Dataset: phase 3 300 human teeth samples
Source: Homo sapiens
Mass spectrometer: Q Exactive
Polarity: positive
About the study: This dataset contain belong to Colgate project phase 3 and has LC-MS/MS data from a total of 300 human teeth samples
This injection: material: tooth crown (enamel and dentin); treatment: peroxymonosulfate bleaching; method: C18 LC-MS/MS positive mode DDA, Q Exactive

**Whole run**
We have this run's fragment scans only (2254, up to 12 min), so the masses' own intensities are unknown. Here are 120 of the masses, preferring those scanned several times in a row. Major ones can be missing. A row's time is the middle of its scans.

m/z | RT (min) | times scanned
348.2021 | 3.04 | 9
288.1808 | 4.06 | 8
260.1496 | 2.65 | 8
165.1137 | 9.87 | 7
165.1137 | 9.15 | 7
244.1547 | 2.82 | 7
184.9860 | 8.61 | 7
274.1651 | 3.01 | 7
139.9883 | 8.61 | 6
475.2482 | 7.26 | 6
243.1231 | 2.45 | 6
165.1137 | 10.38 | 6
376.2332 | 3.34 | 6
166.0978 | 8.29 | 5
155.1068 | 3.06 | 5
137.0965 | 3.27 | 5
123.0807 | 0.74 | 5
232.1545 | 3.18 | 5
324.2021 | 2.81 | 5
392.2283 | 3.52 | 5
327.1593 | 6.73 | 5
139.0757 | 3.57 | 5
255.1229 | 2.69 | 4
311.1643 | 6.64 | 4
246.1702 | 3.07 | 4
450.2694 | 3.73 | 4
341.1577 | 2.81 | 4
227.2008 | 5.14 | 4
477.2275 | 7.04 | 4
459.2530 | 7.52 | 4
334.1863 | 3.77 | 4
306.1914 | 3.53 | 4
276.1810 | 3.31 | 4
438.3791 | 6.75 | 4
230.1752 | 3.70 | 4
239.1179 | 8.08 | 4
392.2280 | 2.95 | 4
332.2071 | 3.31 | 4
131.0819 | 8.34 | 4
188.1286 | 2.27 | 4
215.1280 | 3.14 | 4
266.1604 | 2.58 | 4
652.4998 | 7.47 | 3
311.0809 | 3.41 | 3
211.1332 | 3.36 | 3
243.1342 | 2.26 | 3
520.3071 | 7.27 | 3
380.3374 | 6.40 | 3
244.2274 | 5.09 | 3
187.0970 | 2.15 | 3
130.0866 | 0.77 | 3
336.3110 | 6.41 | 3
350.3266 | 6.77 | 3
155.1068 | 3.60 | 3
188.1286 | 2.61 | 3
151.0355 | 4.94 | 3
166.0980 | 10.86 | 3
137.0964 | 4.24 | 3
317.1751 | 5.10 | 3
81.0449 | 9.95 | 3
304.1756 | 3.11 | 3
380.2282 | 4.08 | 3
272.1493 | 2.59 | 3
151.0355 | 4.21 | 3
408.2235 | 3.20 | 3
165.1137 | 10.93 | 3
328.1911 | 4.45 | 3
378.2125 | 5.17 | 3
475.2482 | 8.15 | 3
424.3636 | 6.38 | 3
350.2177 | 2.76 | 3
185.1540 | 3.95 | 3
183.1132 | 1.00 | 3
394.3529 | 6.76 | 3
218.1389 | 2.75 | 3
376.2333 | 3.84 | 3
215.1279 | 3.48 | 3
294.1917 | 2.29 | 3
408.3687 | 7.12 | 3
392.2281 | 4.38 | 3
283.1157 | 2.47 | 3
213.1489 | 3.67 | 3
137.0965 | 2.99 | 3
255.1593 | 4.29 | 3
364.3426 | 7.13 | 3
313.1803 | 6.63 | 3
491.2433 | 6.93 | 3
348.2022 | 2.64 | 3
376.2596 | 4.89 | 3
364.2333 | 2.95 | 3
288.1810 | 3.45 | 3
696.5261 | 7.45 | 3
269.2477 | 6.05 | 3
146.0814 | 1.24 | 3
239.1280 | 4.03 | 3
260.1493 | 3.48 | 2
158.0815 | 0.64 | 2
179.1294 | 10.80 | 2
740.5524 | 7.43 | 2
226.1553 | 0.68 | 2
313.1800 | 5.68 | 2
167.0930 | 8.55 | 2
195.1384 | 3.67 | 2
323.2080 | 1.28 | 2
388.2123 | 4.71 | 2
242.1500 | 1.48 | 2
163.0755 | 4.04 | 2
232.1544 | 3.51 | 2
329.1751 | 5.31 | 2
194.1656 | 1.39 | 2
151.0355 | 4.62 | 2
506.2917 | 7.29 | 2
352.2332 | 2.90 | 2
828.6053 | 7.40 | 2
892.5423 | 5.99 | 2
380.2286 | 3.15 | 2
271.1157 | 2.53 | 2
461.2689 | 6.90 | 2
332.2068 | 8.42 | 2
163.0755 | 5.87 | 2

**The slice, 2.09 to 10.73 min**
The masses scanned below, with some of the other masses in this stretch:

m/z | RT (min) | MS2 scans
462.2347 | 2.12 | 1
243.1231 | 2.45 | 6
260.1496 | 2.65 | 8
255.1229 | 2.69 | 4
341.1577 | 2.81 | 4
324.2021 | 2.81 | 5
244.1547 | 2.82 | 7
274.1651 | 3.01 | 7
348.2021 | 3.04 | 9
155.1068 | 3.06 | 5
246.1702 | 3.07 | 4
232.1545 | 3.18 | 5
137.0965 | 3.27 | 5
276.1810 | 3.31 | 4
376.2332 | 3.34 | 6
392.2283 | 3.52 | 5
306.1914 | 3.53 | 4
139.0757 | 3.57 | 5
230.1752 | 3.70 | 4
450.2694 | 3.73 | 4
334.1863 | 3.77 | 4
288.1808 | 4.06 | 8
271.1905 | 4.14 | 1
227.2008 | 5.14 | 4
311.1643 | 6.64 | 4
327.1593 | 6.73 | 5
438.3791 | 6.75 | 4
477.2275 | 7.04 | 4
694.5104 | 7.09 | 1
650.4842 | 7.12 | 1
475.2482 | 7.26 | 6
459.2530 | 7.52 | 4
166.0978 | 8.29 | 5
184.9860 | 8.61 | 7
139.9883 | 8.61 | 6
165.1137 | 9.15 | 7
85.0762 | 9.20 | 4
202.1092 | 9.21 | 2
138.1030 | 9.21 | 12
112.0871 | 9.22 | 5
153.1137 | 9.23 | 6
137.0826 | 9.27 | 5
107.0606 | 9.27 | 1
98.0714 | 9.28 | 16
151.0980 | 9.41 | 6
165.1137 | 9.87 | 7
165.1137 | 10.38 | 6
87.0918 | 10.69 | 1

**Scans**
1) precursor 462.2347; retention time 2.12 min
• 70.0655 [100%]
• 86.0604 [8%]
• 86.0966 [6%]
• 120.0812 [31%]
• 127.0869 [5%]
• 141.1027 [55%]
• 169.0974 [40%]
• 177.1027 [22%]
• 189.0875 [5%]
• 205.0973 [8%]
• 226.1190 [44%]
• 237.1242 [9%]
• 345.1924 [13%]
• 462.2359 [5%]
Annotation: Ion C22H32N5O6+, likely [M+H]+ of C22H31N5O6; structure open. Likely class: Polypeptides.
Assigned peaks:
  70.0655 C4H8N+
  86.0604 C4H8NO+
  86.0966 C5H12N+
  120.0812 C8H10N+
  127.0869 C6H11N2O+
  141.1027 C7H13N2O+
  169.0974 C8H13N2O2+
  177.1027 C10H13N2O+
  189.0875 C7H13N2O4+
  205.0973 C11H13N2O2+
  226.1190 C10H16N3O3+
  237.1242 C12H17N2O3+
  345.1924 C18H25N4O3+ (loss of C4H7NO3)
  462.2359 C22H32N5O6+ (precursor)
Possible structures for C22H31N5O6 [M+H]+ (probability):
  CC(NC(=O)C(Cc1ccccc1)NC(=O)CNC(=O)C(C)NC(=O)C1CCCN1)C(=O)O (in silico) (21%)
  none of these (79%)

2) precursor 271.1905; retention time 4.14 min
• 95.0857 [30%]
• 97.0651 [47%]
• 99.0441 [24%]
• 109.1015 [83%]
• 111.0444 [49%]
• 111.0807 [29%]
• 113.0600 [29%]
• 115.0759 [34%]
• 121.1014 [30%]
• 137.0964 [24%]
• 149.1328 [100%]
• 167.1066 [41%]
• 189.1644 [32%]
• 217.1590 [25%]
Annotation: Ion C15H27O4+, likely [M+H]+ of C15H26O4; structure open.
Assigned peaks:
  95.0857 C7H11+ (loss of C8H16O4)
  97.0651 C6H9O+ (loss of C9H18O3)
  99.0441 C5H7O2+ (loss of C10H20O2)
  109.1015 C8H13+ (loss of C7H14O4)
  111.0444 C6H7O2+ (loss of C9H20O2)
  111.0807 C7H11O+ (loss of C8H16O3)
  113.0600 C6H9O2+ (loss of C9H18O2)
  115.0759 C6H11O2+ (loss of C9H16O2)
  121.1014 C9H13+ (loss of C6H14O4)
  137.0964 C9H13O+ (loss of C6H14O3)
  149.1328 C11H17+ (loss of C4H10O4)
  167.1066 C10H15O2+ (loss of C5H12O2)
  189.1644 C14H21+
  217.1590 C15H21O+ (loss of 3 H2O)

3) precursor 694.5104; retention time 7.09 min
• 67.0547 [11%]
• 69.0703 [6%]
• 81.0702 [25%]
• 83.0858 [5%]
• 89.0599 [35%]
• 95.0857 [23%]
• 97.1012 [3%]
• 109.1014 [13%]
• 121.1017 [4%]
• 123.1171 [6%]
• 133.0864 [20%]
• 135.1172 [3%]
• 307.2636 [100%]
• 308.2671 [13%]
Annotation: Ion C36H72NO11+, likely [M+NH4]+ of C36H68O11; structure open. Likely class: Fatty Acyls.
Assigned peaks:
  67.0547 C5H7+
  69.0703 C5H9+
  81.0702 C6H9+
  83.0858 C6H11+
  89.0599 C4H9O2+
  95.0857 C7H11+
  109.1014 C8H13+
  123.1171 C9H15+
  133.0864 C6H13O3+
  307.2636 C20H35O2+
Possible structures for C36H68O11 [M+NH4]+ (probability):
  CCCCCC=CCC=CCCCCCCCC(=O)OCCOCCOCCOCCOCCOCCOCCOCCOCCO (in silico) (22%)
  none of these (78%)

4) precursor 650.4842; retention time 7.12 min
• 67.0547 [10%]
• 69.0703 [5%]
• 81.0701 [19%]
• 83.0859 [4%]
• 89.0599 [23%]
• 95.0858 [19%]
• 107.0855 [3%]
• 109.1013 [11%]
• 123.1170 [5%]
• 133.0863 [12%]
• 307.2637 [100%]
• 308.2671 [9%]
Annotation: Ion C34H68NO10+, likely [M+NH4]+ of C34H64O10; structure open. Likely class: Fatty Acyls.
Assigned peaks:
  67.0547 C5H7+
  69.0703 C5H9+
  81.0701 C6H9+
  83.0859 C6H11+
  95.0858 C7H11+
  109.1013 C8H13+
  123.1170 C9H15+
  307.2637 C20H35O2+
Possible structures for C34H64O10 [M+NH4]+ (probability):
  CCCCCC=CCC=CCCCCCCCC(=O)OCCOCCOCCOCCOCCOCCOCCOCCO (in silico) (19%)
  none of these (81%)

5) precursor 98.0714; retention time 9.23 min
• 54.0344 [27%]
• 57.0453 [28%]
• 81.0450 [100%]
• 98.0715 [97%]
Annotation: Composition C4H8N3+; not identified further.
Assigned peaks:
  54.0344 C3H4N+ (loss of CH4N2)
  57.0453 C2H5N2+ (loss of C2H3N)
  81.0450 C4H5N2+ (loss of NH3)
  98.0715 C4H8N3+ (precursor)

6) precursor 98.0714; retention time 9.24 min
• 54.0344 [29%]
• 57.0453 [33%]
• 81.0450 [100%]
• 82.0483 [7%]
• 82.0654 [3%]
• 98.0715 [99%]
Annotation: Composition C4H8N3+; not identified further.
Assigned peaks:
  54.0344 C3H4N+ (loss of CH4N2)
  57.0453 C2H5N2+ (loss of C2H3N)
  81.0450 C4H5N2+ (loss of NH3)
  98.0715 C4H8N3+ (precursor)

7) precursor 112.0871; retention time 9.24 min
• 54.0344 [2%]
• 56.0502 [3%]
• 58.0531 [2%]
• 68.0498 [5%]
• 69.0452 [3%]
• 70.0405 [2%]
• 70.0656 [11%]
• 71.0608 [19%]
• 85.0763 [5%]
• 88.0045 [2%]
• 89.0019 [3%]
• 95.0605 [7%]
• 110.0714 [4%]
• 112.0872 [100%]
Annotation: Composition C5H10N3+; not identified further.
Assigned peaks:
  54.0344 C3H4N+ (loss of C2H6N2)
  56.0502 C3H6N+ (loss of C2H4N2)
  68.0498 C4H6N+ (loss of CH4N2)
  69.0452 C3H5N2+ (loss of C2H5N)
  70.0656 C4H8N+ (loss of CH2N2)
  71.0608 C3H7N2+ (loss of C2H3N)
  85.0763 C4H9N2+ (loss of HCN)
  95.0605 C5H7N2+ (loss of NH3)
  112.0872 C5H10N3+ (precursor)

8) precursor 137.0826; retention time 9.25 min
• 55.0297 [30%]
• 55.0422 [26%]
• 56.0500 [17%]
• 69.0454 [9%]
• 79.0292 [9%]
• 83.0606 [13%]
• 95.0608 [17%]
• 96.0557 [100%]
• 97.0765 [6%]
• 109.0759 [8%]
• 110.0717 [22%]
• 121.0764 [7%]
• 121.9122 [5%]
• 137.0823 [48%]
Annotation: Composition C6H9N4+; not identified further.
Assigned peaks:
  55.0297 C2H3N2+ (loss of C4H6N2)
  56.0500 C3H6N+ (loss of C3H3N3)
  69.0454 C3H5N2+ (loss of C3H4N2)
  79.0292 C4H3N2+ (loss of C2H6N2)
  83.0606 C4H7N2+ (loss of C2H2N2)
  95.0608 C5H7N2+ (loss of CH2N2)
  96.0557 C4H6N3+ (loss of C2H3N)
  97.0765 C5H9N2+ (loss of CN2)
  110.0717 C5H8N3+ (loss of HCN)
  137.0823 C6H9N4+ (precursor)

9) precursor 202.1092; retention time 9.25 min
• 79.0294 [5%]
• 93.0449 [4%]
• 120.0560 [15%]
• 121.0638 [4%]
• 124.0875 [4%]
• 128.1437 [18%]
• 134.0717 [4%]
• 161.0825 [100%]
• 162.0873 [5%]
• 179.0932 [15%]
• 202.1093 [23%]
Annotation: Composition C10H12N5+; not identified further.
Assigned peaks:
  79.0294 C4H3N2+ (loss of C6H9N3)
  120.0560 C6H6N3+ (loss of C4H6N2)
  124.0875 C6H10N3+ (loss of C4H2N2)
  134.0717 C7H8N3+ (loss of C3H4N2)
  161.0825 C8H9N4+ (loss of C2H3N)
  202.1093 C10H12N5+ (precursor)

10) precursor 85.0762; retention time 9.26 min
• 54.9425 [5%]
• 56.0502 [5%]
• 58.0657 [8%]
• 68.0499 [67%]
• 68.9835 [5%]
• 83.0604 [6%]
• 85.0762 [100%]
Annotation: Composition C4H9N2+; not identified further.
Assigned peaks:
  56.0502 C3H6N+ (loss of CH3N)
  58.0657 C3H8N+ (loss of HCN)
  68.0499 C4H6N+ (loss of NH3)
  85.0762 C4H9N2+ (precursor)

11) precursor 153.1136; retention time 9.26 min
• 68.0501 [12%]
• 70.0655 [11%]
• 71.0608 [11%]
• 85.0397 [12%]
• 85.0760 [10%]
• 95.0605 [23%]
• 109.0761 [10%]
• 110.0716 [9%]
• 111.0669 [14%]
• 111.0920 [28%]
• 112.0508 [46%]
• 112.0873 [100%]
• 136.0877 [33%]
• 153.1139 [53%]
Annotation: Composition C7H13N4+; not identified further.
Assigned peaks:
  68.0501 C4H6N+ (loss of C3H7N3)
  70.0655 C4H8N+ (loss of C3H5N3)
  71.0608 C3H7N2+ (loss of C4H6N2)
  85.0760 C4H9N2+ (loss of C3H4N2)
  95.0605 C5H7N2+ (loss of C2H6N2)
  109.0761 C6H9N2+ (loss of CH4N2)
  110.0716 C5H8N3+ (loss of C2H5N)
  111.0669 C4H7N4+ (loss of C3H6)
  111.0920 C6H11N2+ (loss of CH2N2)
  112.0873 C5H10N3+ (loss of C2H3N)
  136.0877 C7H10N3+ (loss of NH3)
  153.1139 C7H13N4+ (precursor)

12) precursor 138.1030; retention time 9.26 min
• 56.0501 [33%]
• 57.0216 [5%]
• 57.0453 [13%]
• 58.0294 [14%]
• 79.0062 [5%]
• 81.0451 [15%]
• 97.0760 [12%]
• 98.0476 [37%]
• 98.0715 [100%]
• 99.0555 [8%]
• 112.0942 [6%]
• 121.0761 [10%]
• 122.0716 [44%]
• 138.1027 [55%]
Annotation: Composition C7H12N3+; not identified further.
Assigned peaks:
  56.0501 C3H6N+ (loss of C4H6N2)
  57.0453 C2H5N2+ (loss of C5H7N)
  81.0451 C4H5N2+ (loss of C3H7N)
  97.0760 C5H9N2+ (loss of C2H3N)
  98.0715 C4H8N3+ (loss of C3H4)
  121.0761 C7H9N2+ (loss of NH3)
  122.0716 C6H8N3+ (loss of CH4)
  138.1027 C7H12N3+ (precursor)

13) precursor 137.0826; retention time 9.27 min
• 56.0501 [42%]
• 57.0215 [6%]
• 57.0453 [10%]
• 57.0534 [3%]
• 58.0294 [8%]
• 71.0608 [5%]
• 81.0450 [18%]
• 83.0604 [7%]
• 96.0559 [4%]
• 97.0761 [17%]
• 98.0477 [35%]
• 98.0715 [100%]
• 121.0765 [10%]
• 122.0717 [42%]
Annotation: Composition C6H9N4+; not identified further.
Assigned peaks:
  56.0501 C3H6N+ (loss of C3H3N3)
  57.0453 C2H5N2+ (loss of C4H4N2)
  71.0608 C3H7N2+ (loss of C3H2N2)
  81.0450 C4H5N2+ (loss of C2H4N2)
  83.0604 C4H7N2+ (loss of C2H2N2)
  97.0761 C5H9N2+ (loss of CN2)
  98.0715 C4H8N3+ (loss of C2HN)

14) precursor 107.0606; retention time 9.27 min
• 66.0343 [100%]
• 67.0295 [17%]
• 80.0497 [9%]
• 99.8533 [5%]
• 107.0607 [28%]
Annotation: Composition C6H7N2+; not identified further.
Assigned peaks:
  66.0343 C4H4N+ (loss of C2H3N)
  67.0295 C3H3N2+ (loss of C3H4)
  80.0497 C5H6N+ (loss of HCN)
  107.0607 C6H7N2+ (precursor)

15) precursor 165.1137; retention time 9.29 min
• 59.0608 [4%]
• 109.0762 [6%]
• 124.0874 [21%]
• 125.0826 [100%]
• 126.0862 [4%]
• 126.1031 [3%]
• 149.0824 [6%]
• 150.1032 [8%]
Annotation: Composition C8H13N4+; not identified further.
Assigned peaks:
  59.0608 C2H7N2+ (loss of C6H6N2)
  109.0762 C6H9N2+ (loss of C2H4N2)
  124.0874 C6H10N3+ (loss of C2H3N)
  125.0826 C5H9N4+ (loss of C3H4)
  149.0824 C7H9N4+ (loss of CH4)

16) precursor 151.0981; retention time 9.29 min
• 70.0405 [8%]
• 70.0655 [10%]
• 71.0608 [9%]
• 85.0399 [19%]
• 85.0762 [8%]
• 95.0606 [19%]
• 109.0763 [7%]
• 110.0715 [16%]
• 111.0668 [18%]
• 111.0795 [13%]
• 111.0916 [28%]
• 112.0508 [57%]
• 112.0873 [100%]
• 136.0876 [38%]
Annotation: Composition C7H11N4+; not identified further.
Assigned peaks:
  70.0655 C4H8N+ (loss of C3H3N3)
  71.0608 C3H7N2+ (loss of C4H4N2)
  85.0762 C4H9N2+ (loss of C3H2N2)
  95.0606 C5H7N2+ (loss of C2H4N2)
  109.0763 C6H9N2+ (loss of CH2N2)
  110.0715 C5H8N3+ (loss of C2H3N)
  111.0668 C4H7N4+ (loss of C3H4)
  111.0916 C6H11N2+ (loss of CN2)
  112.0873 C5H10N3+ (loss of C2HN)

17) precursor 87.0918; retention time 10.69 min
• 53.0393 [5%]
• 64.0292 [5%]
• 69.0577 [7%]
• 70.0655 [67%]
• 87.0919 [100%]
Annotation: Ion C4H11N2+, likely [M+H]+ of C4H10N2; structure open.
Assigned peaks:
  70.0655 C4H8N+ (loss of NH3)
  87.0919 C4H11N2+ (precursor)
Possible structures for C4H10N2 [M+H]+ (probability):
  2-methylcyclopropane-1,1-diamine, CC1CC1(N)N (18%)
  3-iminobutan-2-amine, CC(=N)C(C)N (9%)
  1-imino-2-methylpropan-2-amine, CC(C)(N)C=N (8%)
  none of these (65%)

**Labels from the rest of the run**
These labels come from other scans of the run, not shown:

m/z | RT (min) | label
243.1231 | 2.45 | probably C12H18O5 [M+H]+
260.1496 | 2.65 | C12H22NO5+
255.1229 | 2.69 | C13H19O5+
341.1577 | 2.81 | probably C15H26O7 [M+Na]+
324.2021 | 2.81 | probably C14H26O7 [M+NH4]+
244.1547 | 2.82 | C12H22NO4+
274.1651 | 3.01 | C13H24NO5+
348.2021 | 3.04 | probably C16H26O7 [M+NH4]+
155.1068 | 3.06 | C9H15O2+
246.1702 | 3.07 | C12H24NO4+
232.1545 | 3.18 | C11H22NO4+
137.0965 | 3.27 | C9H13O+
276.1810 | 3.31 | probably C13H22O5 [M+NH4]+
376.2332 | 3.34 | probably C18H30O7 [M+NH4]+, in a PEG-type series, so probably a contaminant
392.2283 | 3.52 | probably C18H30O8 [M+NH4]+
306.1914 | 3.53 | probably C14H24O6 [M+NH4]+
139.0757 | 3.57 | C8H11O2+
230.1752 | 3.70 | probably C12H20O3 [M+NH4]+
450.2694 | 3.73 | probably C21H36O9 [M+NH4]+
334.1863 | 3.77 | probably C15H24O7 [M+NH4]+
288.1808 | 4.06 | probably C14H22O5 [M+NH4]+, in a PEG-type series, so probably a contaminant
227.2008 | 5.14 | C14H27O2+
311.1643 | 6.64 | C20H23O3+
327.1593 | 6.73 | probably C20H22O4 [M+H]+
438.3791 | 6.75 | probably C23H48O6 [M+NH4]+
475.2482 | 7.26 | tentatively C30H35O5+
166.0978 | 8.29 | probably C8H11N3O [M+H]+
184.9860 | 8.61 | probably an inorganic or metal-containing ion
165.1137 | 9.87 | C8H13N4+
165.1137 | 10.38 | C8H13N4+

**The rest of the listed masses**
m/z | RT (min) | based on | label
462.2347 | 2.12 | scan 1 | probably C22H31N5O6 [M+H]+
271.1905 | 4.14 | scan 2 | probably C15H26O4 [M+H]+
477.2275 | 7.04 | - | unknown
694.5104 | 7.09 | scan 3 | probably C36H68O11 [M+NH4]+
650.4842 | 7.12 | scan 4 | probably C34H64O10 [M+NH4]+
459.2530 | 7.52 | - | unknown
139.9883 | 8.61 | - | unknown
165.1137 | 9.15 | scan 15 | C8H13N4+
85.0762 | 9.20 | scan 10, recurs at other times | C4H9N2+ (perhaps background, or a peak's tail)
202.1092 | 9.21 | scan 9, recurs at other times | C10H12N5+ (perhaps background, or a peak's tail)
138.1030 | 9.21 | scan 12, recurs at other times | C7H12N3+ (perhaps background, or a peak's tail)
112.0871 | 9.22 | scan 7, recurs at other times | C5H10N3+ (perhaps background, or a peak's tail)
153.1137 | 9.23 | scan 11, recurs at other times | C7H13N4+ (perhaps background, or a peak's tail)
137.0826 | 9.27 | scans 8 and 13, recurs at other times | C6H9N4+ (perhaps background, or a peak's tail)
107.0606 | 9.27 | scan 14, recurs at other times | C6H7N2+ (perhaps background, or a peak's tail)
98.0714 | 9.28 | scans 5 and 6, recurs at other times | C4H8N3+ (perhaps background, or a peak's tail)
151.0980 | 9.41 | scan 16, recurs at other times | C7H11N4+ (perhaps background, or a peak's tail)
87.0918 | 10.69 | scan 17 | probably C4H10N2 [M+H]+